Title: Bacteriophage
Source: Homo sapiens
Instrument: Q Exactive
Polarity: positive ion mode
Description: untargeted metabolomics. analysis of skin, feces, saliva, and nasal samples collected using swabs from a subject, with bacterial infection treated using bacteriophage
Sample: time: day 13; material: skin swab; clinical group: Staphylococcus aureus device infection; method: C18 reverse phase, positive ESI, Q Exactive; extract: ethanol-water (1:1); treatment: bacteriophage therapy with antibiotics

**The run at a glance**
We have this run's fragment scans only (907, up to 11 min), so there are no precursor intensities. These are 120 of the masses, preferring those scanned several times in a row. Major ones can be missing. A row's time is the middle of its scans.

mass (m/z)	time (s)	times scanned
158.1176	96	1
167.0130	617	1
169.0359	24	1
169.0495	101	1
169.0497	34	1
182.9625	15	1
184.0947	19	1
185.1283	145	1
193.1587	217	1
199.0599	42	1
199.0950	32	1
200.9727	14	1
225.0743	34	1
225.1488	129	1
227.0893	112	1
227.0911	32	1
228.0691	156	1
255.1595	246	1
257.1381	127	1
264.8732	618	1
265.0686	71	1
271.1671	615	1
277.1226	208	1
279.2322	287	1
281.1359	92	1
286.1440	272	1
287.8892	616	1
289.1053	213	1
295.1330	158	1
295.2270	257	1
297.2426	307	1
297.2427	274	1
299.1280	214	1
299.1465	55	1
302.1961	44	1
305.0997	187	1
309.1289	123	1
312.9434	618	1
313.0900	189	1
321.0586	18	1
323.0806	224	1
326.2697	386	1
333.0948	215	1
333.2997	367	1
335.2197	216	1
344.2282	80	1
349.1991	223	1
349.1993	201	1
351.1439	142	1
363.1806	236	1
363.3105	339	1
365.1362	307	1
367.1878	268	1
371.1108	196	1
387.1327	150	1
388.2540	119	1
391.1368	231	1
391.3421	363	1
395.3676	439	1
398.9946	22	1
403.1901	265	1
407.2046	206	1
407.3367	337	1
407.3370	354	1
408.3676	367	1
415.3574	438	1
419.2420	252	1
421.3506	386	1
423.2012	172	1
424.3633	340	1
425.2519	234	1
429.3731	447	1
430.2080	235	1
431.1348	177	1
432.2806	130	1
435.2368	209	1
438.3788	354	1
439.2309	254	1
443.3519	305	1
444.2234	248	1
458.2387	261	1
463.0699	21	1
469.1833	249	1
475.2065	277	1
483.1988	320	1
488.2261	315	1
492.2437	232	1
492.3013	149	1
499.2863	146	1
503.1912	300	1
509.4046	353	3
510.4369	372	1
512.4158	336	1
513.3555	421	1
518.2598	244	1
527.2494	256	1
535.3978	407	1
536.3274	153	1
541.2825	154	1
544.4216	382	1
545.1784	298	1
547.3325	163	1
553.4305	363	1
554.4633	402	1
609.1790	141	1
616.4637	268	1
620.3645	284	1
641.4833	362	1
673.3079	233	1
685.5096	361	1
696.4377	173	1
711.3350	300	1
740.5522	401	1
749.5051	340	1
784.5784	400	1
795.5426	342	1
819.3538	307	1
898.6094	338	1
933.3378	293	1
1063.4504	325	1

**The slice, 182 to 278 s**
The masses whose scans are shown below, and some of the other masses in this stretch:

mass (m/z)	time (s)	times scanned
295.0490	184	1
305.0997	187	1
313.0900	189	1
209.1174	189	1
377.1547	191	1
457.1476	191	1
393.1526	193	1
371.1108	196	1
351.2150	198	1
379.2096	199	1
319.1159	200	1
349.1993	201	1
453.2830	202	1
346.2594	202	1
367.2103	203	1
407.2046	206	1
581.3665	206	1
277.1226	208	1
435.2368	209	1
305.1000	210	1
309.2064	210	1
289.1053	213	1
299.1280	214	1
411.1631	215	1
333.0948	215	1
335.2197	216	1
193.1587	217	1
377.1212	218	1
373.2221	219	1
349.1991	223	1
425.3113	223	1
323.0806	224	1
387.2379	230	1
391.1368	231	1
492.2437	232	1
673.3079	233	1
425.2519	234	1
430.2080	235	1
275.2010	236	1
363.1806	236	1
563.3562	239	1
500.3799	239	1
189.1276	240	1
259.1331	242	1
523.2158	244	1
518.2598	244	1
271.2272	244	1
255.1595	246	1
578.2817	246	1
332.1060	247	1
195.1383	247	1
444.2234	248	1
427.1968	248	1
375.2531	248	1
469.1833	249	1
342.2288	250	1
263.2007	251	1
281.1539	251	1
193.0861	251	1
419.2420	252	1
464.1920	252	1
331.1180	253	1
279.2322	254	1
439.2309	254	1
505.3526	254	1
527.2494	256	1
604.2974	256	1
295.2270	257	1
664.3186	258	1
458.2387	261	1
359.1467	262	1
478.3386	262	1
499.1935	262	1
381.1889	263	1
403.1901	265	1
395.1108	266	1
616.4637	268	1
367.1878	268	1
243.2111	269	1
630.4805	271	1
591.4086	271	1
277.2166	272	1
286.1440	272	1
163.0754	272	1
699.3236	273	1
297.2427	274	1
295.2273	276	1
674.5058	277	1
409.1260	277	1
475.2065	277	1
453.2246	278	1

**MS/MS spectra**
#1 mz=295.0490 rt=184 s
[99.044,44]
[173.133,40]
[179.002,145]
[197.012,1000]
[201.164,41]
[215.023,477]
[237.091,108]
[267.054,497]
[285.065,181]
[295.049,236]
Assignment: Likely metal adduct ion. A better scan would help confirm this.

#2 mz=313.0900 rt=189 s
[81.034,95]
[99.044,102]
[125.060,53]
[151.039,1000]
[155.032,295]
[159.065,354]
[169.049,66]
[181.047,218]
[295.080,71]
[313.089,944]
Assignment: Losses from the precursor: C5H8O4 to 181.047. Ranked ion formulas (unconfirmed): C12H18NaO8+ 0.58. Top candidate: [M+Na]+ of C12H18O8. Under C12H18NaO8+: assigned product ions: 295.080 C12H16NaO7+, 181.047 C7H10NaO4+, 169.049 C8H9O4+, 159.065 C7H11O4+, 155.032 C5H8NaO4+, 151.039 C8H7O3+, 125.060 C7H9O2+, 99.044 C5H7O2+, 81.034 C5H5O+.

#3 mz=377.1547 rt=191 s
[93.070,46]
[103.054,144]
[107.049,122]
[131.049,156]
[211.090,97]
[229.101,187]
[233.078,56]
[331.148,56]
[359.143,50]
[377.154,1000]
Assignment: Losses from the precursor: CH2O2 to 331.148. Small ions: 107.049 C7H7O+, 103.054 C8H7+, 93.070 C7H9+. Ranked ion formulas (unconfirmed): C19H25N2O4S+ 0.26.

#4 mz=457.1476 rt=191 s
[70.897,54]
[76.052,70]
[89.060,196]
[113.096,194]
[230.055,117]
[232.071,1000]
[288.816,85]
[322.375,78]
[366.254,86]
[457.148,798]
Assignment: Likely formula C22H26O9 ([M+Na]+, ion C22H26NaO9+).
Peaks: 457.148: C22H26NaO9+ precursor; 232.071: C11H13NaO4+•; 230.055: C11H11NaO4+•; 113.096: C7H13O+; 89.060: C4H9O2+
Ranked candidates for C22H26O9 [M+Na]+: 12% COc1cc(C(=O)C(CO)Oc2c(OC)cc(C=CCO)cc2OC)cc(OC)c1O (in silico); 5% COc1cc(C(O)C(CO)Oc2c(OC)cc(C=CCO)cc2OC)cc2c1OCO2 (in silico); 83% other

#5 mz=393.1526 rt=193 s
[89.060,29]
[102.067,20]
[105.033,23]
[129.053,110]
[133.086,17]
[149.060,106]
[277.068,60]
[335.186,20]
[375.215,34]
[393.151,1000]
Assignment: Ion formula probably C18H26NaO8+.
Peaks: 393.151: C18H26NaO8+ precursor; 277.068: C12H14NaO6+ (loss of C6H12O2); 149.060: C9H9O2+; 133.086: C6H13O3+; 129.053: C4H10NaO3+; 105.033: C7H5O+; 89.060: C4H9O2+
Ranked candidates for C18H26O8 [M+Na]+: 34% Boronolide, CCCCC(OC(C)=O)C(OC(C)=O)C(OC(C)=O)C1CC=CC(=O)O1; 66% other

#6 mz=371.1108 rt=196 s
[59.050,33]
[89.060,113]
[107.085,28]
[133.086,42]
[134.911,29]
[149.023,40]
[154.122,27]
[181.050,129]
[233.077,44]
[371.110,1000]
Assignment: Ion formula probably C18H20NaO7+.
Peaks: 371.110: C18H20NaO7+ precursor; 181.050: C9H9O4+ (loss of C9H11NaO3); 149.023: C8H5O3+; 133.086: C6H13O3+; 107.085: C8H11+; 89.060: C4H9O2+; 59.050: C3H7O+

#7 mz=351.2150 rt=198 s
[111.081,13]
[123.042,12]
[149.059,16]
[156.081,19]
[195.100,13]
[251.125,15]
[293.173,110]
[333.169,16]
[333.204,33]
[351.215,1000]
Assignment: Likely formula C18H32O5 ([M+Na]+, ion C18H32NaO5+). A better scan would help confirm this.
Peaks: 351.215: C18H32NaO5+ precursor; 333.204: C18H30NaO4+ (loss of H2O); 293.173: C15H26NaO4+ (loss of C3H6O); 251.125: C12H20NaO4+ (loss of C6H12O); 195.100: C9H16NaO3+ (loss of C9H16O2); 123.042: C5H8NaO2+; 111.081: C7H11O+
Ranked candidates for C18H32O5 [M+Na]+: 10% 12-(5-ethyloxolan-2-yl)-7,12-dihydroxydodec-9-enoic acid, CCC1CCC(C(O)CC=CCC(O)CCCCCC(=O)O)O1; 3% CCC(O)C1CC(O)C(CC=CCCCCCCCC(=O)O)O1; 87% other

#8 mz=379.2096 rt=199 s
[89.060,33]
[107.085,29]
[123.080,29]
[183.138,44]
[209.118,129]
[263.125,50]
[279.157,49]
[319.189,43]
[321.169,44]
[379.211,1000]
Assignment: Ion formula probably C19H32NaO6+.
Peaks: 379.211: C19H32NaO6+ precursor; 319.189: C17H28NaO4+ (loss of C2H4O2); 279.157: C14H24NaO4+ (loss of C5H8O2); 263.125: C13H20NaO4+ (loss of C6H12O2); 209.118: C12H17O3+ (loss of C7H15NaO3); 183.138: C11H19O2+ (loss of C8H13NaO4); 123.080: C8H11O+; 107.085: C8H11+; 89.060: C4H9O2+
Ranked candidates for C19H32O6 [M+Na]+: 7% Octalactin A, CC(C)C(O)CC1OC1(C)C(=O)C(C)C1CCC(C)C(O)CC(=O)O1; 3% CC(=O)OCC(C)C1CCC2(C)C(OC(C)=O)CCC(C)(O)C2C1O; 90% other

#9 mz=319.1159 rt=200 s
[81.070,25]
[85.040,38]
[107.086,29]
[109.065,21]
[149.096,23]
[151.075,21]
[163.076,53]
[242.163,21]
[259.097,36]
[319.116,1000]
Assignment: Ion formula probably C15H20NaO6+.
Peaks: 319.116: C15H20NaO6+ precursor; 259.097: C15H15O4+; 163.076: C10H11O2+ (loss of C5H9NaO4); 151.075: C9H11O2+ (loss of C6H9NaO4); 149.096: C10H13O+ (loss of C5H7NaO5); 109.065: C7H9O+; 107.086: C8H11+; 81.070: C6H9+

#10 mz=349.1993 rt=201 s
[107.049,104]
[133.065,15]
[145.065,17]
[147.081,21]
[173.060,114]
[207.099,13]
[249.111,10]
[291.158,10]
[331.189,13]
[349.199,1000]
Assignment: Ion formula probably C20H29O5+. The call may need more than this one scan.
Peaks: 349.199: C20H29O5+ precursor; 173.060: C11H9O2+ (loss of C9H20O3); 147.081: C10H11O+; 145.065: C10H9O+; 133.065: C9H9O+; 107.049: C7H7O+

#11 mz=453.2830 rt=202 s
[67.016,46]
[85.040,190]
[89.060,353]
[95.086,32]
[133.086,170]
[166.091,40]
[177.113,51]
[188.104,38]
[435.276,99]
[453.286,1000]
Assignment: Small ions: 133.086 C6H13O3+, 95.086 C7H11+, 89.060 C4H9O2+, 85.040 C3H5N2O+.

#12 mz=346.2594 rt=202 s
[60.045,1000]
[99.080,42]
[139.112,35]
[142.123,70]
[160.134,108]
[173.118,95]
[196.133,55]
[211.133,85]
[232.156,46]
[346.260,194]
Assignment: Elutes with scan 7, and together they fit one molecule, C18H32O5, as [M+Na]+ there and [M+NH4]+ here. That would make the ion C18H36NO5+.
Peaks: 346.260: C18H36NO5+ precursor; 232.156: C11H22NO4+ (loss of C7H14O); 173.118: C9H17O3+ (loss of C9H19NO2); 160.134: C8H18NO2+ (loss of C10H18O3); 99.080: C6H11O+

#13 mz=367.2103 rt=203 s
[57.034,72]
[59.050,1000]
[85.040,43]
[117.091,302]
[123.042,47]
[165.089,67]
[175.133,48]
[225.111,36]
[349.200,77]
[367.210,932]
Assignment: Small ions: 117.091 C6H13O2+, 59.050 C3H7O+, 57.034 C3H5O+.

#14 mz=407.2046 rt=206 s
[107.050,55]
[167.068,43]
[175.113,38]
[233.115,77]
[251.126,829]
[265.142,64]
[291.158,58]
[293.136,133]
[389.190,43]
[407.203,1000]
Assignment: Ion formula probably C20H32NaO7+.
Peaks: 407.203: C20H32NaO7+ precursor; 293.136: C14H22NaO5+ (loss of C6H10O2); 291.158: C15H24NaO4+ (loss of C5H8O3); 265.142: C13H22NaO4+ (loss of C7H10O3); 251.126: C12H20NaO4+ (loss of C8H12O3); 233.115: C12H18NaO3+ (loss of C8H14O4); 175.113: C12H15O+; 167.068: C7H12NaO3+; 107.050: C7H7O+

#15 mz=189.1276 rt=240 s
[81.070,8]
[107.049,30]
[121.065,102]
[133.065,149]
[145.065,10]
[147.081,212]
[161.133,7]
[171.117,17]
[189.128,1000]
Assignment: Ion formula C13H17O+; adduct and structure open.
Peaks: 189.128: C13H17O+ precursor; 171.117: C13H15+ (loss of H2O); 147.081: C10H11O+ (loss of C3H6); 145.065: C10H9O+ (loss of C3H8); 133.065: C9H9O+ (loss of C4H8); 121.065: C8H9O+ (loss of C5H8); 107.049: C7H7O+ (loss of C6H10)

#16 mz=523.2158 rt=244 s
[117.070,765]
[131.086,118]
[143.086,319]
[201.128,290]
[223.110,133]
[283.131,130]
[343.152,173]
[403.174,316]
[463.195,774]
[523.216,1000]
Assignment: Likely formula C24H36O11 ([M+Na]+, ion C24H36NaO11+).
Peaks: 523.216: C24H36NaO11+ precursor; 463.195: C22H32NaO9+ (loss of C2H4O2); 343.152: C18H24NaO5+ (loss of C6H12O6); 283.131: C16H20NaO3+; 223.110: C14H16NaO+; 201.128: C14H17O+; 143.086: C11H11+; 131.086: C10H11+; 117.070: C9H9+

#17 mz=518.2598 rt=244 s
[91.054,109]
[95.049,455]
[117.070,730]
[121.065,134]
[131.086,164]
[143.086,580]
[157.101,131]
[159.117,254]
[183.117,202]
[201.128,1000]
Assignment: Comes out with scan 16, and the two masses fit one molecule, C24H36O11, as [M+Na]+ there and [M+NH4]+ here. So this ion is probably C24H40NO11+.
Peaks: 201.128: C14H17O+; 183.117: C14H15+; 159.117: C12H15+; 157.101: C12H13+; 143.086: C11H11+; 131.086: C10H11+; 121.065: C8H9O+; 117.070: C9H9+; 95.049: C6H7O+; 91.054: C7H7+

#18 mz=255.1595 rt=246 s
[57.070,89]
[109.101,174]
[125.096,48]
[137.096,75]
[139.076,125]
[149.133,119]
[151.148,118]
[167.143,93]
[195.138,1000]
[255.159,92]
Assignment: Ion formula C14H23O4+; adduct and structure open.
Peaks: 255.159: C14H23O4+ precursor; 195.138: C12H19O2+ (loss of C2H4O2); 167.143: C11H19O+ (loss of C3H4O3); 151.148: C11H19+ (loss of C3H4O4); 149.133: C11H17+ (loss of C3H6O4); 139.076: C8H11O2+ (loss of C6H12O2); 137.096: C9H13O+ (loss of C5H10O3); 125.096: C8H13O+ (loss of C6H10O3); 109.101: C8H13+ (loss of C6H10O4); 57.070: C4H9+ (loss of C10H14O4)

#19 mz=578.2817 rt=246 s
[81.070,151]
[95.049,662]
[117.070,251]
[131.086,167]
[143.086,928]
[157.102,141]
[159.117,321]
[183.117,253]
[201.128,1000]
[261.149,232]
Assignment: Likely formula C26H40O13 ([M+NH4]+, ion C26H44NO13+).
Peaks: 261.149: C16H21O3+; 201.128: C14H17O+; 183.117: C14H15+; 159.117: C12H15+; 157.102: C12H13+; 143.086: C11H11+; 131.086: C10H11+; 117.070: C9H9+; 95.049: C6H7O+; 81.070: C6H9+

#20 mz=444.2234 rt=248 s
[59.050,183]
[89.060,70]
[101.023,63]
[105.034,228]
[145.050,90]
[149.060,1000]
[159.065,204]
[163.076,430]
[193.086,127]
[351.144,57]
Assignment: Likely formula C21H30O9 ([M+NH4]+, ion C21H34NO9+). Class: Benzene and substituted derivatives.
Peaks: 351.144: C18H23O7+; 193.086: C11H13O3+; 163.076: C10H11O2+; 159.065: C7H11O4+; 149.060: C9H9O2+; 145.050: C6H9O4+; 105.034: C7H5O+; 101.023: C4H5O3+; 89.060: C4H9O2+; 59.050: C3H7O+

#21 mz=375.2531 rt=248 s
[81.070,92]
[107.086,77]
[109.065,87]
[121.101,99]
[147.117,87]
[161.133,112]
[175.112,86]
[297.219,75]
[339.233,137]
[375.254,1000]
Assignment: Ion formula C23H35O4+; adduct and structure open.
Peaks: 375.254: C23H35O4+ precursor; 339.233: C23H31O2+ (loss of 2 H2O); 175.112: C12H15O+; 161.133: C12H17+; 147.117: C11H15+; 121.101: C9H13+; 109.065: C7H9O+; 107.086: C8H11+; 81.070: C6H9+

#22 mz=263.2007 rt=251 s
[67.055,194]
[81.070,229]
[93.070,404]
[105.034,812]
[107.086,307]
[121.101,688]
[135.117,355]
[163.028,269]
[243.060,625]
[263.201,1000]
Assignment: Ion formula C17H27O2+; adduct and structure open.
Peaks: 263.201: C17H27O2+ precursor; 135.117: C10H15+ (loss of C7H12O2); 121.101: C9H13+ (loss of C8H14O2); 107.086: C8H11+ (loss of C9H16O2); 105.034: C7H5O+ (loss of C10H22O); 93.070: C7H9+ (loss of C10H18O2); 81.070: C6H9+ (loss of C11H18O2); 67.055: C5H7+ (loss of C12H20O2)

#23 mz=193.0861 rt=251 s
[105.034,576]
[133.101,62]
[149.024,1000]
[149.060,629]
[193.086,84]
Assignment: Ion formula C11H13O3+; adduct and structure open.
Peaks: 193.086: C11H13O3+ precursor; 149.060: C9H9O2+ (loss of C2H4O); 149.024: C8H5O3+ (loss of C3H8); 105.034: C7H5O+ (loss of C4H8O2)
Ranked candidates for C11H14O4 [M+H-H2O]+: 36% 2-(2-Hydroxyethoxy)ethyl benzoate, O=C(OCCOCCO)c1ccccc1; 64% other

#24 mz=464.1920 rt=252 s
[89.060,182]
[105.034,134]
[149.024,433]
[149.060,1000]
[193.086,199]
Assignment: Likely formula C23H26O9 ([M+NH4]+, ion C23H30NO9+).
Peaks: 193.086: C11H13O3+; 149.060: C9H9O2+; 149.024: C8H5O3+; 105.034: C7H5O+; 89.060: C4H9O2+
Ranked candidates for C23H26O9 [M+NH4]+: 23% O=C(OCCOCCOC(=O)c1ccccc1C(=O)OCCOCCO)c1ccccc1 (in silico); 77% other

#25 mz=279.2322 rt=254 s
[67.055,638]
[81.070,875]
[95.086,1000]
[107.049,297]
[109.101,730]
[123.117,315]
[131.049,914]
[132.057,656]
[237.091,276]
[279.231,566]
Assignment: Ion formula C18H31O2+; adduct and structure open.
Peaks: 279.231: C18H31O2+ precursor; 123.117: C9H15+ (loss of C9H16O2); 109.101: C8H13+ (loss of C10H18O2); 107.049: C7H7O+ (loss of C11H24O); 95.086: C7H11+ (loss of C11H20O2); 81.070: C6H9+ (loss of C12H22O2); 67.055: C5H7+

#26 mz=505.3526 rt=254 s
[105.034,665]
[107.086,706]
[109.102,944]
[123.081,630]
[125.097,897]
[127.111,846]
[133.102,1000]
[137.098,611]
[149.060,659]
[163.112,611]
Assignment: Ion formula C30H49O6+; adduct and structure open.
Peaks: 163.112: C11H15O+; 149.060: C9H9O2+; 133.102: C10H13+; 127.111: C8H15O+; 125.097: C8H13O+; 123.081: C8H11O+; 109.102: C8H13+; 107.086: C8H11+; 105.034: C7H5O+
Ranked candidates for C30H48O6 [M+H]+: 9% Myrianthic acid, CC1CCC2(C(=O)O)CCC3(C)C(=CCC4C5(C)CC(O)C(O)C(C)(CO)C5CCC43C)C2C1(C)O; 5% CC1CCC2OC3(O)CCC2(CCC3=O)C1(C)CCC1(C)C(C)CCC2OC(C)(C)C3(O)CCC21O3; 86% other

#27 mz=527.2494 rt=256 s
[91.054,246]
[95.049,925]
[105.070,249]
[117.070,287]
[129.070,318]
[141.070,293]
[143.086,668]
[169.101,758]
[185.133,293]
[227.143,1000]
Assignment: Ion formula C26H39O11+; adduct and structure open.
Peaks: 227.143: C16H19O+; 185.133: C14H17+; 169.101: C13H13+; 143.086: C11H11+; 141.070: C11H9+; 129.070: C10H9+; 117.070: C9H9+; 105.070: C8H9+; 95.049: C6H7O+; 91.054: C7H7+

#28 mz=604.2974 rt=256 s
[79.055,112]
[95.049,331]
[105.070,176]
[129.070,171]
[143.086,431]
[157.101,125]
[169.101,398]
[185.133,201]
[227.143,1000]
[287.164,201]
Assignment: Likely formula C28H42O13 ([M+NH4]+, ion C28H46NO13+).
Peaks: 287.164: C18H23O3+; 227.143: C16H19O+; 185.133: C14H17+; 169.101: C13H13+; 157.101: C12H13+; 143.086: C11H11+; 129.070: C10H9+; 105.070: C8H9+; 95.049: C6H7O+; 79.055: C6H7+

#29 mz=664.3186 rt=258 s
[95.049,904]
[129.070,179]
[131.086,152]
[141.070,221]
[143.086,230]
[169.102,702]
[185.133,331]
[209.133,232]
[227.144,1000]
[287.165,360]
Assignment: Likely formula C30H46O15 ([M+NH4]+, ion C30H50NO15+).
Peaks: 287.165: C18H23O3+; 227.144: C16H19O+; 209.133: C16H17+; 185.133: C14H17+; 169.102: C13H13+; 143.086: C11H11+; 141.070: C11H9+; 131.086: C10H11+; 129.070: C10H9+; 95.049: C6H7O+

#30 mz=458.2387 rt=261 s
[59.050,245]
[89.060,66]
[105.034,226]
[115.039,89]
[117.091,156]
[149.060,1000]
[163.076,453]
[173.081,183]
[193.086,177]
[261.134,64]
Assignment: Likely formula C22H32O9 ([M+NH4]+, ion C22H36NO9+). Class: Benzene and substituted derivatives.
Peaks: 261.134: C12H21O6+ (loss of C10H15NO3); 193.086: C11H13O3+; 173.081: C8H13O4+; 163.076: C10H11O2+; 149.060: C9H9O2+; 117.091: C6H13O2+; 115.039: C5H7O3+; 105.034: C7H5O+; 89.060: C4H9O2+; 59.050: C3H7O+

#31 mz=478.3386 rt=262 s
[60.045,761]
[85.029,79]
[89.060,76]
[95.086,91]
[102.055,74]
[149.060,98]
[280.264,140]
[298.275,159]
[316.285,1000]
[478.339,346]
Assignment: Ion formula C24H48NO8+; adduct and structure open. Class: Sphingolipids.
Peaks: 478.339: C24H48NO8+ precursor; 316.285: C18H38NO3+ (loss of C6H10O5); 298.275: C18H36NO2+ (loss of C6H12O6); 280.264: C18H34NO+ (loss of C6H14O7); 149.060: C9H9O2+; 102.055: C4H8NO2+; 95.086: C7H11+; 89.060: C4H9O2+; 85.029: C4H5O2+; 60.045: C2H6NO+

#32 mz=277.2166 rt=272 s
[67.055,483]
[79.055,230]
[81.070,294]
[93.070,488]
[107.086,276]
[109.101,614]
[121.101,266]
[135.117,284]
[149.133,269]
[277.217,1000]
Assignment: Ion formula C18H29O2+; adduct and structure open. Class: Fatty Acyls.
Peaks: 277.217: C18H29O2+ precursor; 149.133: C11H17+ (loss of C7H12O2); 135.117: C10H15+ (loss of C8H14O2); 121.101: C9H13+ (loss of C9H16O2); 109.101: C8H13+ (loss of C10H16O2); 107.086: C8H11+ (loss of C10H18O2); 93.070: C7H9+ (loss of C11H20O2); 81.070: C6H9+ (loss of C12H20O2); 79.055: C6H7+ (loss of C12H22O2); 67.055: C5H7+

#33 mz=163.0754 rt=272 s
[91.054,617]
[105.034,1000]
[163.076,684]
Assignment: Ion formula C10H11O2+; adduct and structure open.
Peaks: 163.076: C10H11O2+ precursor; 105.034: C7H5O+ (loss of C3H6O); 91.054: C7H7+ (loss of C3H4O2)

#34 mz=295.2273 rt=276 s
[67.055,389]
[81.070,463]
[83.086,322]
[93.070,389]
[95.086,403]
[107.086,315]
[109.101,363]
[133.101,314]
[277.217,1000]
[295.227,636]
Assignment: Ion formula C18H31O3+; adduct and structure open.
Peaks: 295.227: C18H31O3+ precursor; 277.217: C18H29O2+ (loss of H2O); 133.101: C10H13+ (loss of C8H18O3); 109.101: C8H13+ (loss of C10H18O3); 107.086: C8H11+ (loss of C10H20O3); 95.086: C7H11+; 93.070: C7H9+; 83.086: C6H11+; 81.070: C6H9+; 67.055: C5H7+

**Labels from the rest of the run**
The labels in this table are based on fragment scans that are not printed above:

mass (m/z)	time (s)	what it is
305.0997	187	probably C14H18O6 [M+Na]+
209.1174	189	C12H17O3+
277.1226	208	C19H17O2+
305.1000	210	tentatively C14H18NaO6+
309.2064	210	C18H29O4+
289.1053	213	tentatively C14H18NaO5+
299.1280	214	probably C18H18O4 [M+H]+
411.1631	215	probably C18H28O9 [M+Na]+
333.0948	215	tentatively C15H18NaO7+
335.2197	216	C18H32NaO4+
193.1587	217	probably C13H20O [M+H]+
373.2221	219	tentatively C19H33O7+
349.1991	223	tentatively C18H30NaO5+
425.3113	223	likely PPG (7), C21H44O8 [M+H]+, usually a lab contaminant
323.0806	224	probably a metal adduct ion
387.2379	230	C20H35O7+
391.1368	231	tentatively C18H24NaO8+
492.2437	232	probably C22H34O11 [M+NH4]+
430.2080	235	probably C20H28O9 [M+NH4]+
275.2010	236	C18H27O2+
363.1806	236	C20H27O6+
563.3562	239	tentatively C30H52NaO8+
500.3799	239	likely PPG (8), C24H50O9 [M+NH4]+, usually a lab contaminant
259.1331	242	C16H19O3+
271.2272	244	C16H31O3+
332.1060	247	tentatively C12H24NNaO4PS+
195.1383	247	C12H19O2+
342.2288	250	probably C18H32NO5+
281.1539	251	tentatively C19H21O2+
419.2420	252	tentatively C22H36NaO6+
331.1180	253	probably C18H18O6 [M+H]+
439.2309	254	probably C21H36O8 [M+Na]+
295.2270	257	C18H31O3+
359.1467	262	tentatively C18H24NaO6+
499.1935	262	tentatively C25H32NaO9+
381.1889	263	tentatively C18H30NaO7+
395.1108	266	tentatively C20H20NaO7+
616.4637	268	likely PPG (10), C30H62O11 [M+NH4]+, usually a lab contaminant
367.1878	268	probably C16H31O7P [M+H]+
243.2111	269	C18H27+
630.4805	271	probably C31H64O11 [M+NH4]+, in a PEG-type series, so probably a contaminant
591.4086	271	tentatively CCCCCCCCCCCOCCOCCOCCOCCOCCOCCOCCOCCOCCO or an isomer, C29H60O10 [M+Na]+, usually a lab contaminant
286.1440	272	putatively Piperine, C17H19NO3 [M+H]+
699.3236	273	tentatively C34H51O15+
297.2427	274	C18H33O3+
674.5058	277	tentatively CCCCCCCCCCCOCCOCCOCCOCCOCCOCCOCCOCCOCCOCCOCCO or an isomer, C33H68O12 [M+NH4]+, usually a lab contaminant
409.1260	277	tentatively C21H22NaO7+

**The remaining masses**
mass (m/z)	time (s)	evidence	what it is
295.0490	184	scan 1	probably a metal adduct ion
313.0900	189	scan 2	unlabelled
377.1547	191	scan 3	unlabelled
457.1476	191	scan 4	probably C22H26O9 [M+Na]+
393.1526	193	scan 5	tentatively C18H26NaO8+
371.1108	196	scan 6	tentatively C18H20NaO7+
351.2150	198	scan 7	probably C18H32O5 [M+Na]+
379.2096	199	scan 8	tentatively C19H32NaO6+
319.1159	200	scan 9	tentatively C15H20NaO6+
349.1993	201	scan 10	tentatively C20H29O5+
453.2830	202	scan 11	unlabelled
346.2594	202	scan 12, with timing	probably [M+NH4]+ of the molecule that gives 351.2150 (C18H32O5)
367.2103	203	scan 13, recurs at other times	unlabelled (perhaps background, or a peak's tail)
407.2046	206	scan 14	tentatively C20H32NaO7+
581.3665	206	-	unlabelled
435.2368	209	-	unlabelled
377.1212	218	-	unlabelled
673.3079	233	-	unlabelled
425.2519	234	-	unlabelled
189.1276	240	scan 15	C13H17O+
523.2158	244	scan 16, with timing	probably [M+Na]+ of the molecule that gives 518.2598 (C24H36O11)
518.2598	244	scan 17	probably C24H36O11 [M+NH4]+
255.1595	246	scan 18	C14H23O4+
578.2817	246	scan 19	probably C26H40O13 [M+NH4]+
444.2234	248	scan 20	probably C21H30O9 [M+NH4]+
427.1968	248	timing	probably [M+H]+ of the molecule that gives 444.2234 (C21H30O9)
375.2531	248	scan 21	C23H35O4+
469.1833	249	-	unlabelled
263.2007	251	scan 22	C17H27O2+
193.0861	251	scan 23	C11H13O3+
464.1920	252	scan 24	probably C23H26O9 [M+NH4]+
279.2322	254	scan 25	C18H31O2+
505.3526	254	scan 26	C30H49O6+
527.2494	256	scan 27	C26H39O11+
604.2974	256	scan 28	probably C28H42O13 [M+NH4]+
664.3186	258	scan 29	probably C30H46O15 [M+NH4]+
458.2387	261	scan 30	probably C22H32O9 [M+NH4]+
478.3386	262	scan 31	C24H48NO8+
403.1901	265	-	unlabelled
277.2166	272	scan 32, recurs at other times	C18H29O2+ (perhaps background, or a peak's tail)
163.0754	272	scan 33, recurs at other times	C10H11O2+ (perhaps background, or a peak's tail)
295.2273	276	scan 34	C18H31O3+
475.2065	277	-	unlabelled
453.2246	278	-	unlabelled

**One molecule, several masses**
- At 198 s, 2 masses probably come from one molecule, C18H32O5: 351.2150 [M+Na]+ and 346.2594 [M+NH4]+.
- At 244 s, 2 masses probably come from one molecule, C24H36O11: 518.2598 [M+NH4]+ and 523.2158 [M+Na]+.
- At 248 s, 2 masses probably come from one molecule, C21H30O9: 444.2234 [M+NH4]+ and 427.1968 [M+H]+.